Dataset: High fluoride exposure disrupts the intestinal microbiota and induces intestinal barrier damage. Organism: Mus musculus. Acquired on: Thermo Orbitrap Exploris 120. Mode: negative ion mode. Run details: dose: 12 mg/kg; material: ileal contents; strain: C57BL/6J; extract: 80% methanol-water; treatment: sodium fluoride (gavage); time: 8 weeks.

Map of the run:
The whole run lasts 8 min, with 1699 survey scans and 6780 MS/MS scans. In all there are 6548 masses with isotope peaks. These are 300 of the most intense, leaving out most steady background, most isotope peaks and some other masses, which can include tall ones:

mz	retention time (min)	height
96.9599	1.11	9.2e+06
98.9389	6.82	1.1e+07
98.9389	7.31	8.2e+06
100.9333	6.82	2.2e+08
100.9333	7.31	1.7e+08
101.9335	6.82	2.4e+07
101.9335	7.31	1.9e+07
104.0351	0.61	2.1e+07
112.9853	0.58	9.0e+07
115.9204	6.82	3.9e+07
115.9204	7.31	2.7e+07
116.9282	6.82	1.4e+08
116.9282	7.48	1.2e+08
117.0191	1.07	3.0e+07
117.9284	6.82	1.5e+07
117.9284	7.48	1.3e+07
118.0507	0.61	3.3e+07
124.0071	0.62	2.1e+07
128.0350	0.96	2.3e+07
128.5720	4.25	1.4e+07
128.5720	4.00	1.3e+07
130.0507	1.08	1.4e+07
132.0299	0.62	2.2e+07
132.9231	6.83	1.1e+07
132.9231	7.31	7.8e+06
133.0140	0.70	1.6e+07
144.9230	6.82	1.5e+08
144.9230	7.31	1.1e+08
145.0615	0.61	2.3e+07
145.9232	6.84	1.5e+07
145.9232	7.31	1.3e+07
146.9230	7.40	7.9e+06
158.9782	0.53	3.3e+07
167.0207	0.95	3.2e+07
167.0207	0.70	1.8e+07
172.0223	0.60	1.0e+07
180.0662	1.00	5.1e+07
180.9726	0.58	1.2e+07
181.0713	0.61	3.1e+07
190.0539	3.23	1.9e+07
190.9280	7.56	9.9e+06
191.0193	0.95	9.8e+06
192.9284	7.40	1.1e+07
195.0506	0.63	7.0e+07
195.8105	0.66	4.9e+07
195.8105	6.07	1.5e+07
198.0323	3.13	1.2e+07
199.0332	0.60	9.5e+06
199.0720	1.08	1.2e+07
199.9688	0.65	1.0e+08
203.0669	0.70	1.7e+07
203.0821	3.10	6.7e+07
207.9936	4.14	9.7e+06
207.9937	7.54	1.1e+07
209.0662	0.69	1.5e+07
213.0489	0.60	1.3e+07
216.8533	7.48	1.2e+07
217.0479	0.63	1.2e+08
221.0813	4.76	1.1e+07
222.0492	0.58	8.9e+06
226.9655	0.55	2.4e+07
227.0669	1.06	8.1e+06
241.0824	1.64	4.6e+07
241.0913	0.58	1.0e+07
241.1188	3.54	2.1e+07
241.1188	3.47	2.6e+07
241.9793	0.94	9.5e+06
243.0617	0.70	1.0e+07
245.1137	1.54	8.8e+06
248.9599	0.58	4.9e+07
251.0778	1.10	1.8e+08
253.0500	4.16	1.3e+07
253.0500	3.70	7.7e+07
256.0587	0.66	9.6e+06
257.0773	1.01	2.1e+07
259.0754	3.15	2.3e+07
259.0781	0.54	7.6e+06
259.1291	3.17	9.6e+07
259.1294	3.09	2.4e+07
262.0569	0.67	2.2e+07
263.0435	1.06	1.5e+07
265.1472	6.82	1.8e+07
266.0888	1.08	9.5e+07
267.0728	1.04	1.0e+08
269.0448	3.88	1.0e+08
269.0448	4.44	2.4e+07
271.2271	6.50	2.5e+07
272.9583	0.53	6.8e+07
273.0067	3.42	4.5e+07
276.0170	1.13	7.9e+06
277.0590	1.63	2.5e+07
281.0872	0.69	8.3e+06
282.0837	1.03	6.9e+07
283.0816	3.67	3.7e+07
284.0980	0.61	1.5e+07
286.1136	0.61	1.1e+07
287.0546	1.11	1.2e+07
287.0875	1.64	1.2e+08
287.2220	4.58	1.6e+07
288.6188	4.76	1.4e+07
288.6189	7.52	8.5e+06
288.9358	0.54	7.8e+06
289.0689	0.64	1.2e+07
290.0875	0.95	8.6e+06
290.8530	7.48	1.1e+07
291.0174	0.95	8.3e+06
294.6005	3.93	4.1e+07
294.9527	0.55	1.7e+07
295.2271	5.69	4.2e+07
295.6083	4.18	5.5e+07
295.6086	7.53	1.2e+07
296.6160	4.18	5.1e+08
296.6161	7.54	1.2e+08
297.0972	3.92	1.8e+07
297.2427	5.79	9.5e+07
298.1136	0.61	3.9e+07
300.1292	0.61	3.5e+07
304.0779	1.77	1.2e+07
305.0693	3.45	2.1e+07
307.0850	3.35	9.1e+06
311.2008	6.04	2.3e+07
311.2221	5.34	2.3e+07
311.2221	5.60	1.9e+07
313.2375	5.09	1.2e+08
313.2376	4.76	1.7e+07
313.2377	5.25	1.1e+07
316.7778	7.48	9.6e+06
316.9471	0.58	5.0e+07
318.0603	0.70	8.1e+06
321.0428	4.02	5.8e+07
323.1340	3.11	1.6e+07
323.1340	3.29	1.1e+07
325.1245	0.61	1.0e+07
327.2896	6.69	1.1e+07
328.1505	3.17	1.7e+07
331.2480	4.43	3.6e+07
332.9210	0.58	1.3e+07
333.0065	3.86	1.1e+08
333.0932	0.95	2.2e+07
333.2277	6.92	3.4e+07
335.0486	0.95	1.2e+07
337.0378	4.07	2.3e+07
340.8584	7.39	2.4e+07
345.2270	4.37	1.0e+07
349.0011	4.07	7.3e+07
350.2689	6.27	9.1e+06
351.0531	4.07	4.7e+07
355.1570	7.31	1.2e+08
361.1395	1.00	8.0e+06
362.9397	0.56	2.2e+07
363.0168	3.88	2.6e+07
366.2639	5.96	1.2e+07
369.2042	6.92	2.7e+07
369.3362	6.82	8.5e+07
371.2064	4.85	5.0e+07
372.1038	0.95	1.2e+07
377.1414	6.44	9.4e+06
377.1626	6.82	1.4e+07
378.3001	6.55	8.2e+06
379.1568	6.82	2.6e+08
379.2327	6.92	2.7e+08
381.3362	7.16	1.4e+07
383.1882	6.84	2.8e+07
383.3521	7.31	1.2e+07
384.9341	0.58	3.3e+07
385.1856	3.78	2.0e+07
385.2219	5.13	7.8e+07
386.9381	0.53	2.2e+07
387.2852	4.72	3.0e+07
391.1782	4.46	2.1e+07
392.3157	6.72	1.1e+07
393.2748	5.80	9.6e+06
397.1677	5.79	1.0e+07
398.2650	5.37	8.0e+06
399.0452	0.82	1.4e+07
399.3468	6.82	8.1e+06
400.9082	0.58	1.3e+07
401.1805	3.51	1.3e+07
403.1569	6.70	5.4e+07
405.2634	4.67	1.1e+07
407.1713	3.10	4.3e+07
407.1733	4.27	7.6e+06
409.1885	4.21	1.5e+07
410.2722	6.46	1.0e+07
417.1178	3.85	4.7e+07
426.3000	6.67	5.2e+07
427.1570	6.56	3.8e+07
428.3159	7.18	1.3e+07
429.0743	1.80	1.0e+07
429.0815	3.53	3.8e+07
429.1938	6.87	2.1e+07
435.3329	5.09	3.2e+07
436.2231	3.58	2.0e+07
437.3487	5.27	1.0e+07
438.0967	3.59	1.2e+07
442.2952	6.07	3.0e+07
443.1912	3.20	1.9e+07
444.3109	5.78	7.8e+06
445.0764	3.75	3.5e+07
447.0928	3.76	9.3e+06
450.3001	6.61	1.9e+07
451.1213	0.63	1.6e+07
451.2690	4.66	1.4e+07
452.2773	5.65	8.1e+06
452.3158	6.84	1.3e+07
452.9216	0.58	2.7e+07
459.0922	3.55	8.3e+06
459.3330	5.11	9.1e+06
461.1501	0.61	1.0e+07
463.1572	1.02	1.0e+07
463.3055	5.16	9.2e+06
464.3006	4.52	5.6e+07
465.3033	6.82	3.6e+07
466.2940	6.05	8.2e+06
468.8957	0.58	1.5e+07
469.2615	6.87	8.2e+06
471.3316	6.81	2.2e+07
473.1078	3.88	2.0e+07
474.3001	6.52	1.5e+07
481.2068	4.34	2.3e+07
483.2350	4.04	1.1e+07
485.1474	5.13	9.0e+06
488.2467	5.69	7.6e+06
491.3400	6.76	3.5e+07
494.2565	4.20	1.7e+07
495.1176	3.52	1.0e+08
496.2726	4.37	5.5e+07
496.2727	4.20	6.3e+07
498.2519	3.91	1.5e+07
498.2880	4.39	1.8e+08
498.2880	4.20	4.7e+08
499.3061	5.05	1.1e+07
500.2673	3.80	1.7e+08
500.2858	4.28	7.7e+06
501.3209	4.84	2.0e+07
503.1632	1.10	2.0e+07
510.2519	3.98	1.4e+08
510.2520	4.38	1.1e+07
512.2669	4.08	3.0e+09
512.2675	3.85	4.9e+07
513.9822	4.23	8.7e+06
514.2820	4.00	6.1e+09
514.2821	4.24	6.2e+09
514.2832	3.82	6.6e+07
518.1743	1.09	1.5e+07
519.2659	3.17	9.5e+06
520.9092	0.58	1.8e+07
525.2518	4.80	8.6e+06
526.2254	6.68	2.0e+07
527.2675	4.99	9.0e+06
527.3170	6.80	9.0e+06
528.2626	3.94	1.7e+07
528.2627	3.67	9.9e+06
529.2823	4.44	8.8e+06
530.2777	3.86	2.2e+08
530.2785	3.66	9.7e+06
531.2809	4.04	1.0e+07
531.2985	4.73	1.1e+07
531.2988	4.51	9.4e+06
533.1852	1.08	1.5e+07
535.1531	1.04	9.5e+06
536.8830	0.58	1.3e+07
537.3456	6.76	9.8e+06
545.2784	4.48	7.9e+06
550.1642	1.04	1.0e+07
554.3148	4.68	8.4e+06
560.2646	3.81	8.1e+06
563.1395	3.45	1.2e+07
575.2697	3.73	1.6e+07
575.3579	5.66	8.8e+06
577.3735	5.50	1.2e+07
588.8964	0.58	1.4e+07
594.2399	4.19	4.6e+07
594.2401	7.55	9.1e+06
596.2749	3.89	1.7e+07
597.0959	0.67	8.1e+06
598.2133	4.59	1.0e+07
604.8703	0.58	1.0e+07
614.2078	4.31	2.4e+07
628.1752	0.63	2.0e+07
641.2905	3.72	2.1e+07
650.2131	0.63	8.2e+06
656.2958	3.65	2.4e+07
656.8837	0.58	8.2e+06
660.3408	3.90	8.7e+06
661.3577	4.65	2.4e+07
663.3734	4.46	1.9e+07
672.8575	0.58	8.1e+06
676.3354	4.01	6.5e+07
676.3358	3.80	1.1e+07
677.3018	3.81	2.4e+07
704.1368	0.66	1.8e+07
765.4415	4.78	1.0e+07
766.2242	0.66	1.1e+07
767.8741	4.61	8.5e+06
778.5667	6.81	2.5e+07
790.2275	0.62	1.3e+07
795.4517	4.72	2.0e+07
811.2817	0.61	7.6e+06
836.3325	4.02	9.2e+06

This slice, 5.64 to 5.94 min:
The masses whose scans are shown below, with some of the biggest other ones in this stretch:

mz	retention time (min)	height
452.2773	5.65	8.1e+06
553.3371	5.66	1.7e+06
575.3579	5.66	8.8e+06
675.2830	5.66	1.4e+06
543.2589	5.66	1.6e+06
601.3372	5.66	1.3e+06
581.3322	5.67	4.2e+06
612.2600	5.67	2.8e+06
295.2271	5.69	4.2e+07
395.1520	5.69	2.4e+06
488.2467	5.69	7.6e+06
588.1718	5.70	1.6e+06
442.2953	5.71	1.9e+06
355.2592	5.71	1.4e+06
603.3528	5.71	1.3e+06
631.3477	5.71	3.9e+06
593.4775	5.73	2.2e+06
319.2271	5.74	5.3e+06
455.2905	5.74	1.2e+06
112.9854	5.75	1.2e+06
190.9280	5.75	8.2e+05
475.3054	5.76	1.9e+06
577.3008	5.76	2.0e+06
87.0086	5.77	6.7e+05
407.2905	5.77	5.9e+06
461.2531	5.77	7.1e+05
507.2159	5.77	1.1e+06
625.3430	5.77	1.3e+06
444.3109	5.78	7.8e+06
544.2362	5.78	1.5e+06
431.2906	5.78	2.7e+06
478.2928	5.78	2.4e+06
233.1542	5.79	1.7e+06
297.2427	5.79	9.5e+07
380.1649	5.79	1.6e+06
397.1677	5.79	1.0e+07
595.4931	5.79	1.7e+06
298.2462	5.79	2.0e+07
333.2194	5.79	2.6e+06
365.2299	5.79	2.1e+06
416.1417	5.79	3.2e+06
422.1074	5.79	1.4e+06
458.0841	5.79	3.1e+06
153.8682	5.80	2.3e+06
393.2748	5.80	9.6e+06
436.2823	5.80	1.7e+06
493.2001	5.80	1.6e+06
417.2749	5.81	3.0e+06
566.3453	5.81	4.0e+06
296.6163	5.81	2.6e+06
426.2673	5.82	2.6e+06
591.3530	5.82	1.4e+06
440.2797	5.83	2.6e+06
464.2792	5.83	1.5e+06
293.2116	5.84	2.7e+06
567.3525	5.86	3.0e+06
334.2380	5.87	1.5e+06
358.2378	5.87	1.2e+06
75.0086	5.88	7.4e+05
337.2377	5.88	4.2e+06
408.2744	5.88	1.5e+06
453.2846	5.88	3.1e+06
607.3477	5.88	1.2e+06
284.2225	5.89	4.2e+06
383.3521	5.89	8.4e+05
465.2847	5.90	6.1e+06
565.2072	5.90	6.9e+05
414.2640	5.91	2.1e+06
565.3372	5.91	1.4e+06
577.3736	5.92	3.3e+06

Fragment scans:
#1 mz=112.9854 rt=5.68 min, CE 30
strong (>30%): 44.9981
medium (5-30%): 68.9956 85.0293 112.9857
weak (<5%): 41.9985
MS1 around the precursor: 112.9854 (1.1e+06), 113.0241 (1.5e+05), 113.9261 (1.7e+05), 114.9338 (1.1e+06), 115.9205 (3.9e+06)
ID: Composition C2F3O2-; not identified further. Some main peaks are unassigned, so the spectrum may be mixed.

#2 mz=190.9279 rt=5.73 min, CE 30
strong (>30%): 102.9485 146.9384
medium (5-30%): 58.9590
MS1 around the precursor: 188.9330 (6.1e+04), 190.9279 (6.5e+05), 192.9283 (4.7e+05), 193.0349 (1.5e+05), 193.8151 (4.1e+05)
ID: Reads as inorganic or metal-containing ion. Estimated probability 0.80.

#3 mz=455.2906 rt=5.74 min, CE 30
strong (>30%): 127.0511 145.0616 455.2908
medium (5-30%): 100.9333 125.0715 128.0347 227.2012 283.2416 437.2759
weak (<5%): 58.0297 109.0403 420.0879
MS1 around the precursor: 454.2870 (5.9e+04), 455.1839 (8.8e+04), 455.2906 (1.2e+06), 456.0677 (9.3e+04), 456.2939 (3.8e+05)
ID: Tentatively the lipid FA 22:6 amide of glutamine (C27H40N2O4, [M-H]-). Estimated probability 0.63.
Peaks:
125.0715 = C6H9N2O-
127.0511 = C5H7N2O2-
128.0347 = C5H6NO3-
145.0616 = C5H9N2O3-
227.2012 = C14H27O2-
283.2416 = C21H31-
455.2908 = C27H39N2O4- (precursor)

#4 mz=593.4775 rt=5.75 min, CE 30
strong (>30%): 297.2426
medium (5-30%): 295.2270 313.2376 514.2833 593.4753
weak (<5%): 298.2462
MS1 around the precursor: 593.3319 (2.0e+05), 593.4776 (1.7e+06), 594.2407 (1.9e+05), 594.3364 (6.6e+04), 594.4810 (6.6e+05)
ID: Composition C36H65O6-; not identified further. Estimated probability 1.00. Class: Fatty Acyls.
Peaks:
295.2270 = C18H31O3-
297.2426 = C18H33O3-
313.2376 = C18H33O4-
593.4753 = C36H65O6- (precursor)

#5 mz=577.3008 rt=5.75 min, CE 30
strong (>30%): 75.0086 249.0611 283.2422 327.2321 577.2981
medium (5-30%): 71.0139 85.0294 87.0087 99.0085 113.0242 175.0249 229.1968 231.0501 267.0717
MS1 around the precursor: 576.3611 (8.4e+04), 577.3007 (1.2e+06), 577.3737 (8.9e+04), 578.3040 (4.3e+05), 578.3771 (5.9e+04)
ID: Composition C31H45O10-; not identified further. Estimated probability 0.93.
Peaks:
71.0139 = C3H3O2-
75.0086 = C2H3O3-
85.0294 = C4H5O2-
87.0087 = C3H3O3-
99.0085 = C4H3O3-
113.0242 = C5H5O3-
175.0249 = C6H7O6-
231.0501 = C9H11O7-
249.0611 = C9H13O8-
267.0717 = C9H15O9-
283.2422 = C21H31-
327.2321 = C22H31O2-
577.2981 = C31H45O10- (precursor)

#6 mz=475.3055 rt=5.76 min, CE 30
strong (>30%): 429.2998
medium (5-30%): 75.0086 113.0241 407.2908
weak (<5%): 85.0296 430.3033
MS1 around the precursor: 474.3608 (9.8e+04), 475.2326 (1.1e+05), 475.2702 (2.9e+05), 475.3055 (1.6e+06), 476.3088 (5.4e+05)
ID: Composition C28H43O6-; not identified further. Estimated probability 0.99.
Peaks:
75.0086 = C2H3O3-
85.0296 = C4H5O2-
113.0241 = C5H5O3-
429.2998 = C27H41O4- loss of CH2O2

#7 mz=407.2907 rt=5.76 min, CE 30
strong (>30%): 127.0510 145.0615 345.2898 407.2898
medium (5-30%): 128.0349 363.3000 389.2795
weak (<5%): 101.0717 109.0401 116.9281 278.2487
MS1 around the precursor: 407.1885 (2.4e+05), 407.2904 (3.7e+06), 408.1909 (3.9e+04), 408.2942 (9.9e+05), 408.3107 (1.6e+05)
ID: Likely formula C23H40N2O4 ([M-H]-, ion C23H39N2O4-). Estimated probability 0.99.
Peaks:
101.0717 = C4H9N2O-
127.0510 = C5H7N2O2-
128.0349 = C5H6NO3-
145.0615 = C5H9N2O3-
278.2487 = C18H32NO-
345.2898 = C22H37N2O- loss of CH2O3
363.3000 = C22H39N2O2- loss of CO2
389.2795 = C23H37N2O3- loss of H2O
407.2898 = C23H39N2O4- (precursor)

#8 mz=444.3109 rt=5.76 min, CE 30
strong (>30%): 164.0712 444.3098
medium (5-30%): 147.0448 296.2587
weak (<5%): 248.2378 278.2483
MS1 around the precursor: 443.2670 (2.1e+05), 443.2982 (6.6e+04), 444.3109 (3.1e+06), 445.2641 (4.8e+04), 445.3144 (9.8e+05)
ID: Likely formula C27H43NO4 ([M-H]-, ion C27H42NO4-). Estimated probability 0.99.
Peaks:
147.0448 = C9H7O2-
164.0712 = C9H10NO2-
248.2378 = C17H30N-
278.2483 = C18H32NO-
296.2587 = C18H34NO2-
444.3098 = C27H42NO4- (precursor)

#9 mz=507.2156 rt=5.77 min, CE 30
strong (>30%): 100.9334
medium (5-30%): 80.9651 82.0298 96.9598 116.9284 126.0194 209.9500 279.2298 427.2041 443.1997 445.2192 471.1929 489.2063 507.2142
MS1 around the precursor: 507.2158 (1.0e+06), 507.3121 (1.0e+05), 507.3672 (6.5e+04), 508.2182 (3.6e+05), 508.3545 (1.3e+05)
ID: Precursor loses H2O to 489.2063. By mass alone: 126.0194 C5H4NO3-, 82.0298 C4H4NO-. No formula scored well. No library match.

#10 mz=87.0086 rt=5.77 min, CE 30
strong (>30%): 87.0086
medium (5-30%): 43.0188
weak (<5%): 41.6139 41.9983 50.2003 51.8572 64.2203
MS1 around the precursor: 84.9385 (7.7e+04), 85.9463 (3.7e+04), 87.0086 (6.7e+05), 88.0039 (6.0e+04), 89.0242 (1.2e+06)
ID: Composition C3H3O3-; not identified further.

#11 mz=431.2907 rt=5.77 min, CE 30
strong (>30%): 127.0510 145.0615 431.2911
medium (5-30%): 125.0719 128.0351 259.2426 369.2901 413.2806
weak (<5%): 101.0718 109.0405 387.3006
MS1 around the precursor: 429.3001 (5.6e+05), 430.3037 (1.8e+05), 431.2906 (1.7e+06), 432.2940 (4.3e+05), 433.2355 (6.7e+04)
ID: Likely the lipid FA 20:4 amide of glutamine (C25H40N2O4, [M-H]-). Estimated probability 0.71.
Peaks:
125.0719 = C6H9N2O-
127.0510 = C5H7N2O2-
128.0351 = C5H6NO3-
145.0615 = C5H9N2O3-
259.2426 = C19H31-
369.2901 = C24H37N2O- loss of CH2O3
413.2806 = C25H37N2O3- loss of H2O
431.2911 = C25H39N2O4- (precursor)

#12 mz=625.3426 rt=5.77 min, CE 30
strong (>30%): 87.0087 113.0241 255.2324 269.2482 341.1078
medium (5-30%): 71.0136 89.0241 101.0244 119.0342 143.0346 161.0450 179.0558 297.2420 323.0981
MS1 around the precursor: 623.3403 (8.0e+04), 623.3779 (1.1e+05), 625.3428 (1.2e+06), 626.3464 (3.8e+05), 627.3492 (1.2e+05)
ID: Likely formula C28H52O12 ([M+HCOO]-, ion C29H53O14-). Estimated probability 0.98.
Ranked candidates for C28H52O12 [M+HCOO]-:
alpha,alpha'-Trehalose 6-palmitate, CCCCCCCCCCCCCCCC(=O)OCC1OC(OC2OC(CO)C(O)C(O)C2O)C(O)C(O)C1O 0.08
CCCCCCCCCCCCCCCC(=O)OC1C(O)C(CO)OC(OC2OC(CO)C(O)C(O)C2O)C1O 0.05
CCCCCCCCCCCCCCCC(=O)OC1C(CO)OC(OC2(CO)OC(CO)C(O)C2O)C(O)C1O 0.04
CCCCCCCCCCCCCCCC(=O)OCC1OC(CO)(OC2OC(CO)C(O)C(O)C2O)C(O)C1O 0.04
CCCCCCCCCCCCCCCC(=O)OC1C(O)C(CO)OC1(CO)OC1OC(CO)C(O)C(O)C1O 0.03
not listed 0.76
Peaks:
71.0136 = C3H3O2-
87.0087 = C3H3O3-
89.0241 = C3H5O3-
101.0244 = C4H5O3-
113.0241 = C5H5O3-
119.0342 = C4H7O4-
143.0346 = C6H7O4-
161.0450 = C6H9O5-
179.0558 = C6H11O6-
255.2324 = C16H31O2-
269.2482 = C17H33O2-
297.2420 = C18H33O3-
323.0981 = C12H19O10-
341.1078 = C12H21O11-

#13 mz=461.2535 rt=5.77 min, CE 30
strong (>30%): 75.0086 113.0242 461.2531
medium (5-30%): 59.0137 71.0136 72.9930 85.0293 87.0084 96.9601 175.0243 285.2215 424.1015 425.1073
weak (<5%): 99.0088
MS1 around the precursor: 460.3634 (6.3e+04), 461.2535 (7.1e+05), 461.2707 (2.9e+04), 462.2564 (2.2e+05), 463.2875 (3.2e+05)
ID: [M-H]- of C26H38O7; a weak lead is Retinyl beta-glucuronide, CC(C=CC1=C(C)CCCC1(C)C)=CC=CC(C)=CCOC1OC(C(=O)O)C(O)C(O)C1O or something close to it. Estimated probability 0.61.
Ranked candidates for C26H38O7 [M-H]-:
Retinyl beta-glucuronide, CC(C=CC1=C(C)CCCC1(C)C)=CC=CC(C)=CCOC1OC(C(=O)O)C(O)C(O)C1O 0.46
not listed 0.54
Peaks:
59.0137 = C2H3O2-
71.0136 = C3H3O2-
72.9930 = C2HO3-
75.0086 = C2H3O3-
85.0293 = C4H5O2-
87.0084 = C3H3O3-
99.0088 = C4H3O3-
113.0242 = C5H5O3-
175.0243 = C6H7O6-
285.2215 = C20H29O-
461.2531 = C26H37O7- (precursor)

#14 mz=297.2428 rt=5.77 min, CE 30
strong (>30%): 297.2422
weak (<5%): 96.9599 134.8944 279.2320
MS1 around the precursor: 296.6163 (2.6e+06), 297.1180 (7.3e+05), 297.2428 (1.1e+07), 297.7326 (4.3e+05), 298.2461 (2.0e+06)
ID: Likely formula C18H34O3 ([M-H]-, ion C18H33O3-).

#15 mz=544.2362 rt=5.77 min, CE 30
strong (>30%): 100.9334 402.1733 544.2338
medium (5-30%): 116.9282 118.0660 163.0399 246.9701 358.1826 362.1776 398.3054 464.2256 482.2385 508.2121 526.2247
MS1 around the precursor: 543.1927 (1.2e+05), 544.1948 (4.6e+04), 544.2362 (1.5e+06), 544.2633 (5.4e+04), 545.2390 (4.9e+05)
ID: Precursor loses H2O to 526.2247. By mass alone: 118.0660 C8H8N-. No formula scored well. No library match.

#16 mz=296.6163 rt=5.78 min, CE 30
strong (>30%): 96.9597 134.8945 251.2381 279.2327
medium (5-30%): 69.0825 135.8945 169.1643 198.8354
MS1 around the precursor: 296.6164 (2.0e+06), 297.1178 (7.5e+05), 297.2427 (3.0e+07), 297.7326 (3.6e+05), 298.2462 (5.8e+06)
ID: Reads as inorganic or metal-containing ion. A better scan would help confirm this. Estimated probability 0.78. The spectrum may be mixed.

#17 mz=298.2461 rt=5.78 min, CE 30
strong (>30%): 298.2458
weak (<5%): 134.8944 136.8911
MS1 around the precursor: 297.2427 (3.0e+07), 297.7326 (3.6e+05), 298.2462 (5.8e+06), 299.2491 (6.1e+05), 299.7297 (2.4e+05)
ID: Composition C18H33O3-; not identified further. What was isolated is the M+1 isotope of that ion.

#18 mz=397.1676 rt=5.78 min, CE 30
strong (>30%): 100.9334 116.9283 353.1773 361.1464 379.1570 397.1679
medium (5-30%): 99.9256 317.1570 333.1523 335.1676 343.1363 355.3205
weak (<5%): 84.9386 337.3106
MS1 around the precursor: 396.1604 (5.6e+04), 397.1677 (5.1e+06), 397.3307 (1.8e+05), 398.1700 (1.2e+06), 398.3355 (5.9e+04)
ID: Precursor loses H2O to 379.1570, 2 H2O to 361.1464, CO2 to 353.1773. Ranked ion formulas (unconfirmed): C21H22FN4O3- 0.49; C22H26N2O3P- 0.24. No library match.

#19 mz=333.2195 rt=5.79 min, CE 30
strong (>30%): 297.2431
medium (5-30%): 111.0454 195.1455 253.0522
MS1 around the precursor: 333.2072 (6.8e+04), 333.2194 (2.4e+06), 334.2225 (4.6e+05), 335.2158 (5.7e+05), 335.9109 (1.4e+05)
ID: Appears at about the same time as scan 14, and the two masses fit one molecule, C18H34O3, as [M-H]- there and [M+Cl]- here. So this ion is probably C18H34ClO3-.
Ranked candidates for C18H34O3 [M+Cl]-:
FA 18:1+1O, CCCCCCCCC1OC1CCCCCCCC(=O)O 0.16
not listed 0.84
Peaks:
111.0454 = C6H7O2-
297.2431 = C18H33O3- loss of HCl

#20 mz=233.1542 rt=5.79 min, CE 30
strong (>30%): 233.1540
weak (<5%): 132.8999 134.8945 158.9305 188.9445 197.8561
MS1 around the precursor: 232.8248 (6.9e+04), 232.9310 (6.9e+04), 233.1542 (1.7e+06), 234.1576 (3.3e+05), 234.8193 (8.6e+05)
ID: Best ion formula, uncertain: C15H21O2-. A better scan would help confirm this.

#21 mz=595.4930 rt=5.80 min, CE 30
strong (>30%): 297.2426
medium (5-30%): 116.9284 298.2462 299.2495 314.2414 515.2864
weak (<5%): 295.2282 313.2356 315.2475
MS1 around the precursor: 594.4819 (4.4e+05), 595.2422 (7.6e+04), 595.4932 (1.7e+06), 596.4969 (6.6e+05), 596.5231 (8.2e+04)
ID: Appears at about the same time as scan 14, and the two masses fit one molecule, C18H34O3, as [M-H]- there and [2M-H]- here. So this ion is probably C36H67O6-.
Peaks:
297.2426 = C18H33O3-

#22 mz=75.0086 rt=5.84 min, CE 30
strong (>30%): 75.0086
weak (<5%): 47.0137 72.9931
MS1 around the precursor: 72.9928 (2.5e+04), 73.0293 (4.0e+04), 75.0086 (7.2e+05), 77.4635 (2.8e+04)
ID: Composition C2H3O3-; not identified further. A better scan would help confirm this.

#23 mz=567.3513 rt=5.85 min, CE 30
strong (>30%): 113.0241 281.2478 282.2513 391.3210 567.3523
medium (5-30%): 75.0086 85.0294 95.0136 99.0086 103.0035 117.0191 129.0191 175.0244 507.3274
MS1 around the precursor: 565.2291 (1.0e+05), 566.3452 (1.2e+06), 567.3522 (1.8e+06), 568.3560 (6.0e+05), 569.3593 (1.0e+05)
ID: Composition C31H51O9-; not identified further. Estimated probability 0.95.
Peaks:
75.0086 = C2H3O3-
85.0294 = C4H5O2-
95.0136 = C5H3O2-
99.0086 = C4H3O3-
103.0035 = C3H3O4-
113.0241 = C5H5O3-
117.0191 = C4H5O4-
129.0191 = C5H5O4-
175.0244 = C6H7O6-
281.2478 = C18H33O2-
391.3210 = C25H43O3-
567.3523 = C31H51O9- (precursor)

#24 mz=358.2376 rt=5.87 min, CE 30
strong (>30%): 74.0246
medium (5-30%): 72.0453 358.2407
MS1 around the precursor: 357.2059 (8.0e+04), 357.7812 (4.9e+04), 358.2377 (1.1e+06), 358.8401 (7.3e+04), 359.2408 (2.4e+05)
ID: Best ion formula, uncertain: C22H32NO3-. Estimated probability 0.54.
Peaks:
72.0453 = C3H6NO-
74.0246 = C2H4NO2-
358.2407 = C22H32NO3- (precursor)

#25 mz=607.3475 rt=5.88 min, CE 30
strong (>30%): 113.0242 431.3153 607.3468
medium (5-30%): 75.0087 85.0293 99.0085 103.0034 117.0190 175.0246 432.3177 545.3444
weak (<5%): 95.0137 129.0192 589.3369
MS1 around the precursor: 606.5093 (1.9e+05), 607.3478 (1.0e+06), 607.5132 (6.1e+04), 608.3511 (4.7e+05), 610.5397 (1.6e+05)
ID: Best ion formula, uncertain: C33H51O10-. Estimated probability 0.74.
Peaks:
75.0087 = C2H3O3-
85.0293 = C4H5O2-
95.0137 = C5H3O2-
99.0085 = C4H3O3-
103.0034 = C3H3O4-
113.0242 = C5H5O3-
117.0190 = C4H5O4-
129.0192 = C5H5O4-
175.0246 = C6H7O6-
431.3153 = C27H43O4-
589.3369 = C33H49O9- loss of H2O
607.3468 = C33H51O10- (precursor)

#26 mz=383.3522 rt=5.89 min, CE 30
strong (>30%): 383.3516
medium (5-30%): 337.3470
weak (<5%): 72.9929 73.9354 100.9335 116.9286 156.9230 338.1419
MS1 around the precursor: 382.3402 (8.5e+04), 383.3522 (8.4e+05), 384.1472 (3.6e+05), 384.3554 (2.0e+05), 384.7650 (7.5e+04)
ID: Composition C24H47O3-; not identified further. Estimated probability 1.00.
Peaks:
72.9929 = C2HO3-
337.3470 = C23H45O- loss of CH2O2
383.3516 = C24H47O3- (precursor)

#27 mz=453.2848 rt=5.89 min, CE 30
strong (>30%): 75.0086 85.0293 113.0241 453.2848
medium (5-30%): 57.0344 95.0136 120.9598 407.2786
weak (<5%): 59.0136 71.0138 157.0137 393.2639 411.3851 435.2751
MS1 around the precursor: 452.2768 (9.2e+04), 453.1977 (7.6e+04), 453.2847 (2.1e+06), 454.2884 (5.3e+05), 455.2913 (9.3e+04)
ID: Composition C25H41O7-; not identified further. Estimated probability 0.99.
Peaks:
57.0344 = C3H5O-
59.0136 = C2H3O2-
71.0138 = C3H3O2-
75.0086 = C2H3O3-
85.0293 = C4H5O2-
95.0136 = C5H3O2-
113.0241 = C5H5O3-
157.0137 = C6H5O5-
393.2639 = C23H37O5- loss of C2H4O2
407.2786 = C24H39O5- loss of CH2O2
435.2751 = C25H39O6- loss of H2O
453.2848 = C25H41O7- (precursor)

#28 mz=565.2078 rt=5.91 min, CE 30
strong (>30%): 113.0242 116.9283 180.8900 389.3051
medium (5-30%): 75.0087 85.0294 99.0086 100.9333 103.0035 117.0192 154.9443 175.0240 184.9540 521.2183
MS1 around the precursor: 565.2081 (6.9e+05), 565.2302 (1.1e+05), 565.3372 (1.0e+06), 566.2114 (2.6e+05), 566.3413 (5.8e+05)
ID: By mass alone: 117.0192 C4H5O4-, 113.0242 C5H5O3-, 103.0035 C3H3O4-, 99.0086 C4H3O3-, 85.0294 C4H5O2-, 75.0087 C2H3O3-. Often a marker: 113.0242 (hexuronic acid or hexose fragment); isomers are possible. No formula scored well. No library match. The spectrum may be mixed.

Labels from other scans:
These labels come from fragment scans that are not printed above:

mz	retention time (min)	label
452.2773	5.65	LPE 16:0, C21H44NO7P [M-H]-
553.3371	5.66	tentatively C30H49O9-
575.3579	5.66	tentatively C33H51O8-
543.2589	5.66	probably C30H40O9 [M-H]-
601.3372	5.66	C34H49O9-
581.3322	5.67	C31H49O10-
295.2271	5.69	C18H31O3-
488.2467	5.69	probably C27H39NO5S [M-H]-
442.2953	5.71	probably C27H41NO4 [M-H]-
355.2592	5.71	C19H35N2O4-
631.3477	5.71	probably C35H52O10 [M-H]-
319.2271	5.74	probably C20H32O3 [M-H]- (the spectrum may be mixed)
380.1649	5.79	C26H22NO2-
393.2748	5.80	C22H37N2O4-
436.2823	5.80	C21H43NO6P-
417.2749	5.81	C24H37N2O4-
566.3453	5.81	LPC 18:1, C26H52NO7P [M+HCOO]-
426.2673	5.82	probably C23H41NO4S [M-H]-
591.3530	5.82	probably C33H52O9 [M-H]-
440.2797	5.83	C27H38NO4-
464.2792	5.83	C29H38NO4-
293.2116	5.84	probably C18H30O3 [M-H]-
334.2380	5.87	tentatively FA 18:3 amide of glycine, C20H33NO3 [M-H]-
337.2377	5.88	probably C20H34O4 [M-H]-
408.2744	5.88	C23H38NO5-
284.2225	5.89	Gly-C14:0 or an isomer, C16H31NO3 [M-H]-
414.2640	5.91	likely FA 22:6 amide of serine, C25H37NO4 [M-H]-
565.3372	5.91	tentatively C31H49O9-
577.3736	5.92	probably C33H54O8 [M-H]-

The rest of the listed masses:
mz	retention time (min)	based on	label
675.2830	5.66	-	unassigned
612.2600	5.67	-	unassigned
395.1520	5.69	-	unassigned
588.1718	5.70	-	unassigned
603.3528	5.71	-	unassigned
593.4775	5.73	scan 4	C36H65O6-
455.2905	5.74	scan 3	tentatively FA 22:6 amide of glutamine, C27H40N2O4 [M-H]-
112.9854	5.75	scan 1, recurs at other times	probably C2F3O2- (the spectrum may be mixed) (perhaps background, or a peak's tail)
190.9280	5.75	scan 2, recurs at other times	probably an inorganic or metal-containing ion (perhaps background, or a peak's tail)
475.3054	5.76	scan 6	C28H43O6-
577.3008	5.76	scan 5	C31H45O10-
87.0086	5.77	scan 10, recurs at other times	probably C3H3O3- (perhaps background, or a peak's tail)
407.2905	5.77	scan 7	probably C23H40N2O4 [M-H]-
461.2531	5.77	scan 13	tentatively Retinyl beta-glucuronide or an isomer, C26H38O7 [M-H]-
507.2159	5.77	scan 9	unassigned
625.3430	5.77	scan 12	probably C28H52O12 [M+HCOO]-
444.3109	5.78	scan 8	probably C27H43NO4 [M-H]-
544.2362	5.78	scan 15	unassigned
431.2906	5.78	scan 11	likely FA 20:4 amide of glutamine, C25H40N2O4 [M-H]-
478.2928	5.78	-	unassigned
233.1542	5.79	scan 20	tentatively C15H21O2-
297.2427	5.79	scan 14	probably C18H34O3 [M-H]-
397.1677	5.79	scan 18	unassigned
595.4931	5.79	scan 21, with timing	probably [2M-H]- of the molecule that gives 297.2427 (C18H34O3)
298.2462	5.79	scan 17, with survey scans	probably an isotope peak of 297.2427
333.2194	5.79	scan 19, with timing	probably [M+Cl]- of the molecule that gives 297.2427 (C18H34O3)
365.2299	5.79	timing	probably [M-H+HCOONa]- of the molecule that gives 297.2427 (C18H34O3)
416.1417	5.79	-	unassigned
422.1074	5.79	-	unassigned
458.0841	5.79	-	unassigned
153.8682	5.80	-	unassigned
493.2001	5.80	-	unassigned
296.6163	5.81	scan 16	probably an inorganic or metal-containing ion
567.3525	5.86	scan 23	C31H51O9-
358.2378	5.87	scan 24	tentatively C22H32NO3-
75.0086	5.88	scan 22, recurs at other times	probably C2H3O3- (perhaps background, or a peak's tail)
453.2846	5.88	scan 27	C25H41O7-
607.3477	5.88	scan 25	tentatively C33H51O10-
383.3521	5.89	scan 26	C24H47O3-
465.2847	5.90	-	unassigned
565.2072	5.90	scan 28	unassigned

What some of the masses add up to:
- At 5.79 min, 4 masses probably come from one molecule, C18H34O3: 297.2427 [M-H]-, 333.2194 [M+Cl]-, 365.2299 [M-H+HCOONa]- and 595.4931 [2M-H]-.